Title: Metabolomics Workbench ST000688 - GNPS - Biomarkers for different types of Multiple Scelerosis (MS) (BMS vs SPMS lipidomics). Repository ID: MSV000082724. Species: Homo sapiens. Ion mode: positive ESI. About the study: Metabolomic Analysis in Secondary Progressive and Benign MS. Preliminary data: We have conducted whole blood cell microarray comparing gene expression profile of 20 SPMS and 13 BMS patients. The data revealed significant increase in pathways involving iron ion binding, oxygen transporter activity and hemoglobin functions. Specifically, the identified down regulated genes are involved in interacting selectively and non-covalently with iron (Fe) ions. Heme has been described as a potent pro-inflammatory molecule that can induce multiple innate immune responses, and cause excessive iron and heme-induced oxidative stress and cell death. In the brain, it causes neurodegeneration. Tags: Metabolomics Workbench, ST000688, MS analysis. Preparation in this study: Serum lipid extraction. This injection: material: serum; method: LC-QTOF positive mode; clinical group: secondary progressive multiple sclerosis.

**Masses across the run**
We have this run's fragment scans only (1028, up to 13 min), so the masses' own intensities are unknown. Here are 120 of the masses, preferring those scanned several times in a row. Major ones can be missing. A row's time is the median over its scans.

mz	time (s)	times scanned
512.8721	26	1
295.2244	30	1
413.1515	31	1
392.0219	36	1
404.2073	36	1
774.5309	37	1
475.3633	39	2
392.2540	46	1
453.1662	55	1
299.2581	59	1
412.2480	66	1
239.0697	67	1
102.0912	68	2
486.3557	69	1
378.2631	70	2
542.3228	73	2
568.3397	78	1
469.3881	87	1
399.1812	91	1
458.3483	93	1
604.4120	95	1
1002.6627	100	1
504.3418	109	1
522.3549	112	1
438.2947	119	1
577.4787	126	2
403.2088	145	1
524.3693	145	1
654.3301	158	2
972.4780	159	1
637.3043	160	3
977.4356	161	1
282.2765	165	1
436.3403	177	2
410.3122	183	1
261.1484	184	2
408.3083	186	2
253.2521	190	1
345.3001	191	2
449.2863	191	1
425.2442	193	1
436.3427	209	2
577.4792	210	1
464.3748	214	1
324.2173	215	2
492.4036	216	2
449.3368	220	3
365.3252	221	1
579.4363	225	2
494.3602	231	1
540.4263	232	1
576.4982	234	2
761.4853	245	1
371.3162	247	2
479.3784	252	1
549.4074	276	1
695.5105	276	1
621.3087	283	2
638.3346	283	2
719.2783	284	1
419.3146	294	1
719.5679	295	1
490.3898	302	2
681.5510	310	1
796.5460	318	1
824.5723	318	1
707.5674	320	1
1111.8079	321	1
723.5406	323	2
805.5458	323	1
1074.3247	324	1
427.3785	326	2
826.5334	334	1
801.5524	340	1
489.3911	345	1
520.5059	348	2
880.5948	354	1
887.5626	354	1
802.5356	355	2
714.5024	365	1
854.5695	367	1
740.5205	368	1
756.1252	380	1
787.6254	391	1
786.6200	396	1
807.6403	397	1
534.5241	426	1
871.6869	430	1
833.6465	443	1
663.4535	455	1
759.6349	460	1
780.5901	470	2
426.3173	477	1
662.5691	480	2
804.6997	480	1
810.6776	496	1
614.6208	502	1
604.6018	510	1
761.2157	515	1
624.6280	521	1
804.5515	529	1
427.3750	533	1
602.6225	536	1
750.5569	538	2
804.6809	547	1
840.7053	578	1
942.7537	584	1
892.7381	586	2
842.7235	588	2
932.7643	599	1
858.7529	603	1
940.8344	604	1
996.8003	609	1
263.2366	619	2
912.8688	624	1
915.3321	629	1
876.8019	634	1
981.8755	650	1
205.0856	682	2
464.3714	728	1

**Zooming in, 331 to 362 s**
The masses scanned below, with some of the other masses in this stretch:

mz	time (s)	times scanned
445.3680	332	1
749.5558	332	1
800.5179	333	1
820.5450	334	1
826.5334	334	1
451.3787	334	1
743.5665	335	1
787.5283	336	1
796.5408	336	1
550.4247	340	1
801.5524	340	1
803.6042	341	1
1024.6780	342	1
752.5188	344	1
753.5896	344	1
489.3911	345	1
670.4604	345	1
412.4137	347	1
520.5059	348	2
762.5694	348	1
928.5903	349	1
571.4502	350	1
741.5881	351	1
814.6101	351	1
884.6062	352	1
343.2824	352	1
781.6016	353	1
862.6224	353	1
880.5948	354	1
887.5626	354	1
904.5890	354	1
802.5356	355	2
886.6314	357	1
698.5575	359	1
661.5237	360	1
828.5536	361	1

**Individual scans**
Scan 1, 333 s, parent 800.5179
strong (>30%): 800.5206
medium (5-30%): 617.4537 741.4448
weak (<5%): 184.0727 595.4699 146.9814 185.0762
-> A weak lead: PC 36:6, C44H76NO8P, [M+Na]+. (p = 0.60)

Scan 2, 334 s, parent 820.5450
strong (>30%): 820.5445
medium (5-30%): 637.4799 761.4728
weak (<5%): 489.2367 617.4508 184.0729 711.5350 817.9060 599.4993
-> Likely formula C44H80NO9P ([M+Na]+, ion C44H80NNaO9P+). This scan alone may not settle the call. (p = 0.87)

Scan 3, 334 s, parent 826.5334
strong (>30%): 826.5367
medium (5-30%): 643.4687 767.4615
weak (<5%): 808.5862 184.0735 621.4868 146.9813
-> Likely formula C46H78NO8P ([M+Na]+, ion C46H78NNaO8P+). (p = 0.99)

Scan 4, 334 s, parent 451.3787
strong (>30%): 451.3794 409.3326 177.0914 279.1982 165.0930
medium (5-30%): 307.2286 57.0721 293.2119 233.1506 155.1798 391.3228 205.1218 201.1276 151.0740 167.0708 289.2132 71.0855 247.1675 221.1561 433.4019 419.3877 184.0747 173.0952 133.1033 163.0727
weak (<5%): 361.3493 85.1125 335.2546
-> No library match. No formula scored well. Neutral losses: C3H6 to 409.3326. By mass alone: 155.1798 C11H23+, 71.0855 C5H11+.

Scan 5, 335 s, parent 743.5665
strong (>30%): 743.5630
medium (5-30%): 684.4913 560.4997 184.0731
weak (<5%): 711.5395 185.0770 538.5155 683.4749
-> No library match. Candidate ion formulas, none certain: C41H80N2O7P+, score 0.11. Neutral losses: C3H9N to 684.4913.

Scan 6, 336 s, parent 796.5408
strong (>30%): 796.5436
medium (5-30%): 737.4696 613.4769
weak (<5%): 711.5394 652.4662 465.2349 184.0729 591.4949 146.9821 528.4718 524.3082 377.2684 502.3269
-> [M+Na]+ of PC 34:2;O, C42H80NO9P. (p = 0.96)

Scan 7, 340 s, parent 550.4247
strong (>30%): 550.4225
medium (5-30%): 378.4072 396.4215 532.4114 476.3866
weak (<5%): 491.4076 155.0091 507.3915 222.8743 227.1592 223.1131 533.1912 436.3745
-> Likely formula C29H60NO6P ([M+H]+, ion C29H61NO6P+). (p = 0.76)

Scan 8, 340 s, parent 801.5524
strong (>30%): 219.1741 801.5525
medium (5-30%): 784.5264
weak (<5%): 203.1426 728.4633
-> Tentatively Irganox 3114, CC(C)(C)c1cc(Cn2c(=O)n(Cc3cc(C(C)(C)C)c(O)c(C(C)(C)C)c3)c(=O)n(Cc3cc(C(C)(C)C)c(O)c(C(C)(C)C)c3)c2=O)cc(C(C)(C)C)c1O (C48H69N3O6, [M+NH4]+). (p = 0.65).
Structure candidates for C48H69N3O6 [M+NH4]+, most likely first: Irganox 3114, CC(C)(C)c1cc(Cn2c(=O)n(Cc3cc(C(C)(C)C)c(O)c(C(C)(C)C)c3)c(=O)n(Cc3cc(C(C)(C)C)c(O)c(C(C)(C)C)c3)c2=O)cc(C(C)(C)C)c1O 65% | none of these 35%

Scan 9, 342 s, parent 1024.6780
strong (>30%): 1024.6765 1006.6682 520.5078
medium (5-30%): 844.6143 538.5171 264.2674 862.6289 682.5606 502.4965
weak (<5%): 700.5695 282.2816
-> Likely formula C52H97NO18 ([M+H]+, ion C52H98NO18+). (p = 0.99).
Structure candidates for C52H97NO18 [M+H]+, most likely first: CCCCCCCCCCCCCC=CC(O)C(COC1OC(CO)C(OC2OC(CO)C(OC3OC(CO)C(O)C(O)C3O)C(O)C2O)C(O)C1O)NC(=O)CCCCCCCCCCCCCCC 27% | iGb3Cer d18:1/16:0, CCCCCCCCCCCCCC=CC(O)C(COC1OC(CO)C(OC2OC(CO)C(O)C(OC3OC(CO)C(O)C(O)C3O)C2O)C(O)C1O)NC(=O)CCCCCCCCCCCCCCC 7% | CCCCCCCCCCCCCC=CC(O)C(COC1OC(COC2OC(COC3OC(CO)C(O)C(O)C3O)C(O)C(O)C2O)C(O)C(O)C1O)NC(=O)CCCCCCCCCCCCCCC 4% | none of these 62%

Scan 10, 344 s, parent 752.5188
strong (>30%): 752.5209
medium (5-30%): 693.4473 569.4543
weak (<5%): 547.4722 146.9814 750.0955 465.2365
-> Likely formula C40H76NO8P ([M+Na]+, ion C40H76NNaO8P+). (p = 0.98)

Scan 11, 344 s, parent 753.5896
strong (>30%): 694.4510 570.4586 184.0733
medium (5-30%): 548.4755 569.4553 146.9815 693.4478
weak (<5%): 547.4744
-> Tentative composition C43H82N2O6P+.

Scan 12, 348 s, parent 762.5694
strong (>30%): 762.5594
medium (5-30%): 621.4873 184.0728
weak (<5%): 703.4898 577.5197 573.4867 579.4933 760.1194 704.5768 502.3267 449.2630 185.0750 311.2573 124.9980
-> A weak lead: PS O-35:1, C41H80NO9P, [M+H]+. (p = 0.64)

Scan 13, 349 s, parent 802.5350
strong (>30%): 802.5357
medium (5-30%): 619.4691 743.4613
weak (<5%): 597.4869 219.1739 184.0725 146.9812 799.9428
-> Likely the lipid PC 36:5 (C44H78NO8P, [M+Na]+). (p = 0.86)

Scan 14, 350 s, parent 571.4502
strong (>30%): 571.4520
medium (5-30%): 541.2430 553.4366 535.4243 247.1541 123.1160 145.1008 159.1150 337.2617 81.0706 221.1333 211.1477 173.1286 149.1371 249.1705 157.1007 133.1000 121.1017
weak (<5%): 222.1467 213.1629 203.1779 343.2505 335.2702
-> Tentative composition C40H59O2+.

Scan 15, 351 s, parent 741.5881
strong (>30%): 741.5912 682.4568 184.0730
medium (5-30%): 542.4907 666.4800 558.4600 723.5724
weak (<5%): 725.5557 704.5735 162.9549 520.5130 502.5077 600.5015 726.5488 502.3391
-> Tentative composition C42H82N2O6P+. (p = 0.77)

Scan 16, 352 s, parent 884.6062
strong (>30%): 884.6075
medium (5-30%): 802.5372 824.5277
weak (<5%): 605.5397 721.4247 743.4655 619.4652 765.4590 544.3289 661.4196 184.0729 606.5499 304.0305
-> A weak lead: Hex2Cer 34:1;O2, C46H87NO13, [M+Na]+. This ion alone may not settle the call. (p = 0.61)

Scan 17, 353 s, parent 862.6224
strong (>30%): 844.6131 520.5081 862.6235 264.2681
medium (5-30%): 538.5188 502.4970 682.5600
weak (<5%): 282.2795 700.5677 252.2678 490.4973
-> Elutes with scan 16, and together they fit one molecule, C46H87NO13, as [M+Na]+ there and [M+H]+ here. A weak lead: Hex2Cer 34:1;O2, C46H87NO13, [M+H]+. (p = 0.67)

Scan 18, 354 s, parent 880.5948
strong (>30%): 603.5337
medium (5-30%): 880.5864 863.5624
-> Likely formula C45H83O13P ([M+NH4]+, ion C45H87NO13P+). (p = 0.99)

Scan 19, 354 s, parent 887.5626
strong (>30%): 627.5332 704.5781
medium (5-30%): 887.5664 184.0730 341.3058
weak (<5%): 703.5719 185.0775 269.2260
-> A weak lead: PI 38:4, C47H83O13P, [M+H]+. (p = 0.57)

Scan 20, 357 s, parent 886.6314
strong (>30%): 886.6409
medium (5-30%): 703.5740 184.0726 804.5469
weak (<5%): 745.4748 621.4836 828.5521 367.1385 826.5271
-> Fragments are those of a phosphatidylcholine. Mass fits PC 44:8, C52H88NO8P, as [M+H]+. Sum composition; the individual chains are not resolved.

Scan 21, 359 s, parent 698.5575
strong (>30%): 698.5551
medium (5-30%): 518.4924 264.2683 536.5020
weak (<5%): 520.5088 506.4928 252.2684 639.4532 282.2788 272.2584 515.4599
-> Lipid: HexCer 18:1;O2/16:1 (C40H75NO8, [M+H]+).

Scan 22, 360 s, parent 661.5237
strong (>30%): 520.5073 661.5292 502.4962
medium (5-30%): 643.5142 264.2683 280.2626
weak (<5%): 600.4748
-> Likely the lipid PE-Cer 34:1;O2 (C36H73N2O6P, [M+H]+). (p = 0.73)

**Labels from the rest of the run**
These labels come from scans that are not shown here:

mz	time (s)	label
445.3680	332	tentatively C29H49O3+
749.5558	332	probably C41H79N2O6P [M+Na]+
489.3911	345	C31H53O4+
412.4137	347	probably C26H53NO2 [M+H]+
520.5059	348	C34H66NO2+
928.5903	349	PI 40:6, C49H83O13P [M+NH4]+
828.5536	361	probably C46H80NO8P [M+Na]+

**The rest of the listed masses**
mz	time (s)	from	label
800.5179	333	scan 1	tentatively PC 36:6, C44H76NO8P [M+Na]+
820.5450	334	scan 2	probably C44H80NO9P [M+Na]+
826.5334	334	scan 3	probably C46H78NO8P [M+Na]+
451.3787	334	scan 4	unknown
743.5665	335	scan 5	unknown
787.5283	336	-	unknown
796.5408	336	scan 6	PC 34:2;O, C42H80NO9P [M+Na]+
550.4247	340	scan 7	probably C29H60NO6P [M+H]+
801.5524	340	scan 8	tentatively Irganox 3114, C48H69N3O6 [M+NH4]+, usually a lab contaminant
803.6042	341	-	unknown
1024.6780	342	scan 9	probably C52H97NO18 [M+H]+
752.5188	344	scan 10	probably C40H76NO8P [M+Na]+
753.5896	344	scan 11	tentatively C43H82N2O6P+
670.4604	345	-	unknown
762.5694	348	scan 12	tentatively PS O-35:1, C41H80NO9P [M+H]+
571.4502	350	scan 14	tentatively C40H59O2+
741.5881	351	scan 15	tentatively C42H82N2O6P+
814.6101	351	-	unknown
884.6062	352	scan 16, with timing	probably [M+Na]+ of the molecule that gives 862.6224 (tentatively Hex2Cer 34:1;O2)
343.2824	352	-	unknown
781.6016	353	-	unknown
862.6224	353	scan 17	tentatively Hex2Cer 34:1;O2, C46H87NO13 [M+H]+
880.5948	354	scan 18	probably C45H83O13P [M+NH4]+
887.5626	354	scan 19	tentatively PI 38:4, C47H83O13P [M+H]+
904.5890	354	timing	probably [M+NH4]+ of the molecule that gives 887.5626 (tentatively PI 38:4)
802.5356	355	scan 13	likely PC 36:5, C44H78NO8P [M+Na]+
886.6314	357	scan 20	PC 44:8, C52H88NO8P [M+H]+
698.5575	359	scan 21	HexCer 18:1;O2/16:1, C40H75NO8 [M+H]+
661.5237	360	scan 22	likely PE-Cer 34:1;O2, C36H73N2O6P [M+H]+

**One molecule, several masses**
- At 353 s, 2 masses probably come from one molecule, tentatively Hex2Cer 34:1;O2 (C46H87NO13): 862.6224 [M+H]+ and 884.6062 [M+Na]+.
- At 354 s, 2 masses probably come from one molecule, tentatively PI 38:4 (C47H83O13P): 887.5626 [M+H]+ and 904.5890 [M+NH4]+.